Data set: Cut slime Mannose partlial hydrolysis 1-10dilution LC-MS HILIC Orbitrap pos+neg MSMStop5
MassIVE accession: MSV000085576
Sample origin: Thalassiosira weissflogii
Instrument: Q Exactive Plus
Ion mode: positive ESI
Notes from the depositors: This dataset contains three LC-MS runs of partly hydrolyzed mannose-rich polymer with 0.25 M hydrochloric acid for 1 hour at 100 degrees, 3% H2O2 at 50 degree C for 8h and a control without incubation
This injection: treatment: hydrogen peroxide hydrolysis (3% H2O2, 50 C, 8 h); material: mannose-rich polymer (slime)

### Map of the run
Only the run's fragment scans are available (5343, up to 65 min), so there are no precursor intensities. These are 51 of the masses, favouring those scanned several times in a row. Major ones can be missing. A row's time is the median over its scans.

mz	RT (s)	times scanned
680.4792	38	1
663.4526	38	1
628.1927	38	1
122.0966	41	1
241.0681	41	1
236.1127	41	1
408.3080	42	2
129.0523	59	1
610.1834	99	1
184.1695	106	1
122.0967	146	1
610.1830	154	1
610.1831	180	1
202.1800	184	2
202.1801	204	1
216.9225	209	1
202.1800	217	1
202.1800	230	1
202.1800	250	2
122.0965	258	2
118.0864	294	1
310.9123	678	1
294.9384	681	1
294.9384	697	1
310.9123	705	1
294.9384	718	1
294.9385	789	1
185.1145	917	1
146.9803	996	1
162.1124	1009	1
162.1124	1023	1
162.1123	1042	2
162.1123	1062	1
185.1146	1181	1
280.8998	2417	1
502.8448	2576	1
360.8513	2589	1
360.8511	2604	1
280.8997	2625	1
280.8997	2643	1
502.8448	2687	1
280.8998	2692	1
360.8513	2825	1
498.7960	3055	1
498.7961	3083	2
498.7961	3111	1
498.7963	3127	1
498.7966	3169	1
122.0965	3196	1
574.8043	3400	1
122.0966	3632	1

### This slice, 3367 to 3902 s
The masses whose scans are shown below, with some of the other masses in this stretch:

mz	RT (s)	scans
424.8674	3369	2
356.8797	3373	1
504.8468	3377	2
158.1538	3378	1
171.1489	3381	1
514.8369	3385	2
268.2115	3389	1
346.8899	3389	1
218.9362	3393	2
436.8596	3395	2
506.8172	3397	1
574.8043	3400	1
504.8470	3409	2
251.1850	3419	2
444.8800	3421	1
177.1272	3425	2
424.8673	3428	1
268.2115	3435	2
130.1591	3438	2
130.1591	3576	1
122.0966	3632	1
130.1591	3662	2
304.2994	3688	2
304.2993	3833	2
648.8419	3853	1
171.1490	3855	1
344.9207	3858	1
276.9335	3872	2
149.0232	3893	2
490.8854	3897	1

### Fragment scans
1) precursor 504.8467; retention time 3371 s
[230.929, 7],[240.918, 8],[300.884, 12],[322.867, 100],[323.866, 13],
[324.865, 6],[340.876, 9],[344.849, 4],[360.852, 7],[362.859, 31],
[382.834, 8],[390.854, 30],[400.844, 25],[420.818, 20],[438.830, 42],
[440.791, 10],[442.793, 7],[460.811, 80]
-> Likely inorganic or metal-containing ion. Estimated probability 0.80.

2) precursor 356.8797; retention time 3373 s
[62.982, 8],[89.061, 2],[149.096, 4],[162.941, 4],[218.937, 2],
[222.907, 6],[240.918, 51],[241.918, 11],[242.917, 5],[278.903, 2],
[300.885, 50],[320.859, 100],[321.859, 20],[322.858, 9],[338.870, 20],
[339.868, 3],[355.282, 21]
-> Likely inorganic or metal-containing ion. Estimated probability 0.80.

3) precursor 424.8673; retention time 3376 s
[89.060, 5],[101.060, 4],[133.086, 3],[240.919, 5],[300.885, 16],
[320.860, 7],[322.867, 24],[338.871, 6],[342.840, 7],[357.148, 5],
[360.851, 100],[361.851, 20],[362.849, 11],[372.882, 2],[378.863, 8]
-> Likely inorganic or metal-containing ion. Estimated probability 0.80.

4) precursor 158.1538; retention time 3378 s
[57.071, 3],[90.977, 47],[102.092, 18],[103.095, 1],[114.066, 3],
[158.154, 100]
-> C9H20NO+; most likely C9H19NO as [M+H]+. No structure assigned.

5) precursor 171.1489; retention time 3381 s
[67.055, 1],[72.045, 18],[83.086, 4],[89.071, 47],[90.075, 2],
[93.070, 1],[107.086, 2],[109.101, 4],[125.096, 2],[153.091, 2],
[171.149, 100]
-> [M+H]+ of C9H18N2O; best candidate, uncertain: 3-Cyclohexyl-1,1-dimethylurea, CN(C)C(=O)NC1CCCCC1. Estimated probability 0.65.
Chance of each structure for C9H18N2O [M+H]+: 3-Cyclohexyl-1,1-dimethylurea, CN(C)C(=O)NC1CCCCC1, p=0.65 | something else, p=0.35
Peak formulas, by exact mass: 171.149 precursor | 125.096 C8H13O+ (CH6N2 lost) | 109.101 C8H13+ (CH6N2O lost) | 89.071 C3H9N2O+ (C6H10 lost) | 83.086 C6H11+ (C3H8N2O lost) | 72.045 C3H6NO+ (C6H13N lost)

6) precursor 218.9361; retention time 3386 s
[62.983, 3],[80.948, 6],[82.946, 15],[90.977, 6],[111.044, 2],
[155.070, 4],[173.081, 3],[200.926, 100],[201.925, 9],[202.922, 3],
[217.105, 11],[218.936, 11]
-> Likely inorganic or metal-containing ion. Estimated probability 0.80.

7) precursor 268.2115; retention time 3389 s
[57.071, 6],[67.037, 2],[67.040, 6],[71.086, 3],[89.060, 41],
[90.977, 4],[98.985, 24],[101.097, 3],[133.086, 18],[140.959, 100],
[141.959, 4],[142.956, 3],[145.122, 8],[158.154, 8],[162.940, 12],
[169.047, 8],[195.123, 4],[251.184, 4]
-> Composition C12H30NO5+; not identified further. Some main peaks are unassigned, so the spectrum may be mixed.

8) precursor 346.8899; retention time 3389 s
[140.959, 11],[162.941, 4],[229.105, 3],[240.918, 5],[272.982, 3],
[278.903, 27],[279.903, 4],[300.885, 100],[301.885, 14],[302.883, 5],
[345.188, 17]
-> Probably not a sample metabolite as such: salt cluster ion, C4H5O8ClNa4K+. Estimated probability 0.68.

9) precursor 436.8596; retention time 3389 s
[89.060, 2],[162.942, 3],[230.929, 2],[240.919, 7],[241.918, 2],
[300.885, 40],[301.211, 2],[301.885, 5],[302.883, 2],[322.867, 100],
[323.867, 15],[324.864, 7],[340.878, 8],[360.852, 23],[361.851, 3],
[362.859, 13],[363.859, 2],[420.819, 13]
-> Likely inorganic or metal-containing ion. Estimated probability 0.80.

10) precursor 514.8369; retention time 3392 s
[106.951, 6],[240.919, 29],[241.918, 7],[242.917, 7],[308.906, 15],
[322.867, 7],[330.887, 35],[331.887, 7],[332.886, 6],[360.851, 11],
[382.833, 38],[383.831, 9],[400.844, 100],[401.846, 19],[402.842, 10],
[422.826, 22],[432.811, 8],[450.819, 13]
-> Likely inorganic or metal-containing ion. Estimated probability 0.80.

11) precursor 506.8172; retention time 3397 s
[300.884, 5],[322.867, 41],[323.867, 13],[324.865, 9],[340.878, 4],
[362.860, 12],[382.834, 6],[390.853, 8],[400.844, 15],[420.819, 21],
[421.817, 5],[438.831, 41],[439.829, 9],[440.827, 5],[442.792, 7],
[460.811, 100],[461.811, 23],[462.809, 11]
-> Likely inorganic or metal-containing ion. Estimated probability 0.80.

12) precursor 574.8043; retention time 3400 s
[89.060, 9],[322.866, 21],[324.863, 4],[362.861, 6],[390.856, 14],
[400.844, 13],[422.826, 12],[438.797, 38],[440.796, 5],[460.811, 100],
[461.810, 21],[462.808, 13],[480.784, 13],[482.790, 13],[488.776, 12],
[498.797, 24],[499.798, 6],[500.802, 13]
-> Likely inorganic or metal-containing ion. Estimated probability 0.65.

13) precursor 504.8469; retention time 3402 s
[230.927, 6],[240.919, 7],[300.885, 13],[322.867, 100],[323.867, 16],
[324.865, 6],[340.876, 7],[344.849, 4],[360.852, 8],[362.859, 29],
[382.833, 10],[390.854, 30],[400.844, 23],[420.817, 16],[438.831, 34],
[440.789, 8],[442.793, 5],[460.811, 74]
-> Likely inorganic or metal-containing ion. Estimated probability 0.80.

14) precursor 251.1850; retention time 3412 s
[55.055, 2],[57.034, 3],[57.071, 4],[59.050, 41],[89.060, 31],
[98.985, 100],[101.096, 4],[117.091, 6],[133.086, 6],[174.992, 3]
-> Composition C12H27O5+; not identified further. Some main peaks are unassigned, so the spectrum may be mixed.

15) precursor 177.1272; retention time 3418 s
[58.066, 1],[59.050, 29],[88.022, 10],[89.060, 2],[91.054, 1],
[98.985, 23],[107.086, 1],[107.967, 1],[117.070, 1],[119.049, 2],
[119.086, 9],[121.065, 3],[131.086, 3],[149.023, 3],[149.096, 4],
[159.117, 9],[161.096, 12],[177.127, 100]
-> C12H17O+; most likely C12H16O as [M+H]+. No structure assigned. Estimated probability 0.89.
Peak formulas, by exact mass: 177.127 precursor | 161.096 C11H13O+ (CH4 lost) | 159.117 C12H15+ (H2O lost) | 149.096 C10H13O+ (C2H4 lost) | 131.086 C10H11+ (C2H6O lost) | 121.065 C8H9O+ (C4H8 lost) | 119.086 C9H11+ (C3H6O lost) | 119.049 C8H7O+ (C4H10 lost) | 91.054 C7H7+ (C5H10O lost) | 59.050 C3H7O+ (C9H10 lost)

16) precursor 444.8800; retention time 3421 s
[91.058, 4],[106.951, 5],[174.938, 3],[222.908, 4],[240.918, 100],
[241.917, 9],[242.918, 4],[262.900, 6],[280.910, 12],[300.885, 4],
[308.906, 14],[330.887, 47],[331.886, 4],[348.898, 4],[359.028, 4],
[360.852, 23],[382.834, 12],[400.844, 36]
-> Likely inorganic or metal-containing ion. Estimated probability 0.80.

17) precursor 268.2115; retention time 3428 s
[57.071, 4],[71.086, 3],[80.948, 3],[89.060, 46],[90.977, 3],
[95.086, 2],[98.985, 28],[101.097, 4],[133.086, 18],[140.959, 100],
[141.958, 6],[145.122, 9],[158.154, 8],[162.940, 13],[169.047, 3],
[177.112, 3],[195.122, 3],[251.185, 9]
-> Composition C12H30NO5+; not identified further. Some main peaks are unassigned, so the spectrum may be mixed.

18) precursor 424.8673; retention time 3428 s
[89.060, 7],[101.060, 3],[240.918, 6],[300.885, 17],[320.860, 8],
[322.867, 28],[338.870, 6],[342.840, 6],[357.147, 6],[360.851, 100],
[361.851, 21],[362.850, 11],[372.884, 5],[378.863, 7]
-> Likely inorganic or metal-containing ion. Estimated probability 0.80.

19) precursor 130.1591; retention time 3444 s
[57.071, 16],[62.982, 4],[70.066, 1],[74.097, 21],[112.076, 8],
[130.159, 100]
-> Composition C8H20N+; not identified further. Estimated probability 1.00. Likely class: Organonitrogen compounds.
Peak formulas, by exact mass: 130.159 precursor | 74.097 C4H12N+ (C4H8 lost) | 57.071 C4H9+ (C4H11N lost)

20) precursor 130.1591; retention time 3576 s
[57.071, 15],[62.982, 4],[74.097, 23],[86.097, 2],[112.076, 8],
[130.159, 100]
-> Composition C8H20N+; not identified further. Estimated probability 1.00. Likely class: Organonitrogen compounds.
Peak formulas, by exact mass: 130.159 precursor | 86.097 C5H12N+ (C3H8 lost) | 74.097 C4H12N+ (C4H8 lost) | 57.071 C4H9+ (C4H11N lost)

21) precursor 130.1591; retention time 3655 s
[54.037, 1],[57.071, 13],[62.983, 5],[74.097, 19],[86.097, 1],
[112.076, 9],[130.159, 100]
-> Composition C8H20N+; not identified further. Estimated probability 0.92. Likely class: Organonitrogen compounds.
Peak formulas, by exact mass: 130.159 precursor | 86.097 C5H12N+ (C3H8 lost) | 74.097 C4H12N+ (C4H8 lost) | 57.071 C4H9+ (C4H11N lost)

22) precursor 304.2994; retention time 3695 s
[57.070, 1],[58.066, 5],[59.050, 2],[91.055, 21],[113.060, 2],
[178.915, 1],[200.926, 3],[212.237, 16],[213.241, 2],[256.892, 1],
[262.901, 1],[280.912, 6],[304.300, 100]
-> [M]+ of C21H38N: Benzododecinium, CCCCCCCCCCCC[N+](C)(C)Cc1ccccc1, or an isomer much like it. Estimated probability 0.92. Likely class: Benzene and substituted derivatives.
Peak formulas, by exact mass: 304.300 precursor | 212.237 C14H30N+ (C7H8 lost) | 91.055 C7H7+ | 58.066 C3H8N+ | 57.070 C4H9+

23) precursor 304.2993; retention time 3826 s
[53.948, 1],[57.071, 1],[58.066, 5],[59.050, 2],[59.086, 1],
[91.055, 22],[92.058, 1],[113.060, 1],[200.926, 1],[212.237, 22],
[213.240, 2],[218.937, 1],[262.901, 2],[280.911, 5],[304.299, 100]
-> [M]+ of C21H38N: Benzododecinium, CCCCCCCCCCCC[N+](C)(C)Cc1ccccc1, or an isomer much like it. Estimated probability 0.93. Likely class: Benzene and substituted derivatives.
Peak formulas, by exact mass: 304.299 precursor | 212.237 C14H30N+ (C7H8 lost) | 91.055 C7H7+ | 59.086 C4H11+ | 58.066 C3H8N+ | 57.071 C4H9+

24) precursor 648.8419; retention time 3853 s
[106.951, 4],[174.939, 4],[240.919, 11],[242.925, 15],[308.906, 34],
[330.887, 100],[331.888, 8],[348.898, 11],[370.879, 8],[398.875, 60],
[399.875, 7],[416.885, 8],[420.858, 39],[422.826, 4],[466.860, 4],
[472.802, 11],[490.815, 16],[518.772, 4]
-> Likely inorganic or metal-containing ion. Estimated probability 0.80.

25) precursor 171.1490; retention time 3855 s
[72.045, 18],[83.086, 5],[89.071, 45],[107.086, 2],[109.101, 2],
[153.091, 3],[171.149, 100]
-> [M+H]+ of C9H18N2O; best candidate, uncertain: 3-Cyclohexyl-1,1-dimethylurea, CN(C)C(=O)NC1CCCCC1. Estimated probability 0.66.
Chance of each structure for C9H18N2O [M+H]+: 3-Cyclohexyl-1,1-dimethylurea, CN(C)C(=O)NC1CCCCC1, p=0.66 | something else, p=0.34
Peak formulas, by exact mass: 171.149 precursor | 109.101 C8H13+ (CH6N2O lost) | 107.086 C8H11+ | 89.071 C3H9N2O+ (C6H10 lost) | 83.086 C6H11+ (C3H8N2O lost) | 72.045 C3H6NO+ (C6H13N lost)

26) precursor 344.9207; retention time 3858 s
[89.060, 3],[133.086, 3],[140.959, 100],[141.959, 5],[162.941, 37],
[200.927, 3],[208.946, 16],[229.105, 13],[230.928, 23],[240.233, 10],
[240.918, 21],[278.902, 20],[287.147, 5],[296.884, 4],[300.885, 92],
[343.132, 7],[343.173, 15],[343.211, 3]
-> Likely inorganic or metal-containing ion. Estimated probability 0.80.

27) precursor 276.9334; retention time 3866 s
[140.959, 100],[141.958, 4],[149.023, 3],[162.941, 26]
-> Likely inorganic or metal-containing ion. Estimated probability 0.80.

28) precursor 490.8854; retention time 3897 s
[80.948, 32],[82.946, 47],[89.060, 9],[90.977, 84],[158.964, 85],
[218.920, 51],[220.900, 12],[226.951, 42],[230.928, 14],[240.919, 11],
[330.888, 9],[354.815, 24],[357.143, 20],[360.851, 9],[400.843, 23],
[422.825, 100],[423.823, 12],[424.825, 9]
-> Likely inorganic or metal-containing ion. Estimated probability 0.80.

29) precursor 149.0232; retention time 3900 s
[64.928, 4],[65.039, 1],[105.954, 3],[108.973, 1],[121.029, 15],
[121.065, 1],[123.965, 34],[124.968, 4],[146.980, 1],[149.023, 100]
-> Composition C8H5O3+; not identified further.

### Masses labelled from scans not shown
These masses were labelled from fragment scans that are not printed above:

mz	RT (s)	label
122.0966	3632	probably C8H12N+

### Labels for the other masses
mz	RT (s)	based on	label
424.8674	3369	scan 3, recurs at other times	probably an inorganic or metal-containing ion (perhaps background, or a peak's tail)
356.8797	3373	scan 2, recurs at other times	probably an inorganic or metal-containing ion (perhaps background, or a peak's tail)
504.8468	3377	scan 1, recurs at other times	probably an inorganic or metal-containing ion (perhaps background, or a peak's tail)
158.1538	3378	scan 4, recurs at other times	probably C9H19NO [M+H]+ (perhaps background, or a peak's tail)
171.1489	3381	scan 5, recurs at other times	tentatively 3-Cyclohexyl-1,1-dimethylurea, C9H18N2O [M+H]+ (perhaps background, or a peak's tail)
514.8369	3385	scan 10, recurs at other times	probably an inorganic or metal-containing ion (perhaps background, or a peak's tail)
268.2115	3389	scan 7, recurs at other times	probably C12H30NO5+ (the spectrum may be mixed) (perhaps background, or a peak's tail)
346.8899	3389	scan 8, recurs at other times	probably a salt cluster ion (perhaps background, or a peak's tail)
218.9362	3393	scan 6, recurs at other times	probably an inorganic or metal-containing ion (perhaps background, or a peak's tail)
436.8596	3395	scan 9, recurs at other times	probably an inorganic or metal-containing ion (perhaps background, or a peak's tail)
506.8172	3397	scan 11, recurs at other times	probably an inorganic or metal-containing ion (perhaps background, or a peak's tail)
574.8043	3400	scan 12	probably an inorganic or metal-containing ion
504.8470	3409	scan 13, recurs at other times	probably an inorganic or metal-containing ion (perhaps background, or a peak's tail)
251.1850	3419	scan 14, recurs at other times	probably C12H27O5+ (the spectrum may be mixed) (perhaps background, or a peak's tail)
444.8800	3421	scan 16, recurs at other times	probably an inorganic or metal-containing ion (perhaps background, or a peak's tail)
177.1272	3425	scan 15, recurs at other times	probably C12H16O [M+H]+ (perhaps background, or a peak's tail)
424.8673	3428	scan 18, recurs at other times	probably an inorganic or metal-containing ion (perhaps background, or a peak's tail)
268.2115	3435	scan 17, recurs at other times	probably C12H30NO5+ (the spectrum may be mixed) (perhaps background, or a peak's tail)
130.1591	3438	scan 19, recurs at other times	C8H20N+ (perhaps background, or a peak's tail)
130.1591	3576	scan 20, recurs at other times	C8H20N+ (perhaps background, or a peak's tail)
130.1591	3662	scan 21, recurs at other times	C8H20N+ (perhaps background, or a peak's tail)
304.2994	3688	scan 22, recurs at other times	Benzododecinium or an isomer, C21H38N [M]+, usually a lab contaminant (perhaps background, or a peak's tail)
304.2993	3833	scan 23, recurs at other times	Benzododecinium or an isomer, C21H38N [M]+, usually a lab contaminant (perhaps background, or a peak's tail)
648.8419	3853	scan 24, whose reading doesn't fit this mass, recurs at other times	unknown (perhaps background, or a peak's tail)
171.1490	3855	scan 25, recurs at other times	tentatively 3-Cyclohexyl-1,1-dimethylurea, C9H18N2O [M+H]+ (perhaps background, or a peak's tail)
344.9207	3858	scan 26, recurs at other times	probably an inorganic or metal-containing ion (perhaps background, or a peak's tail)
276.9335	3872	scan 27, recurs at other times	probably an inorganic or metal-containing ion (perhaps background, or a peak's tail)
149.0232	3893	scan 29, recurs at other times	probably C8H5O3+ (perhaps background, or a peak's tail)
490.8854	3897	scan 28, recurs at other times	probably an inorganic or metal-containing ion (perhaps background, or a peak's tail)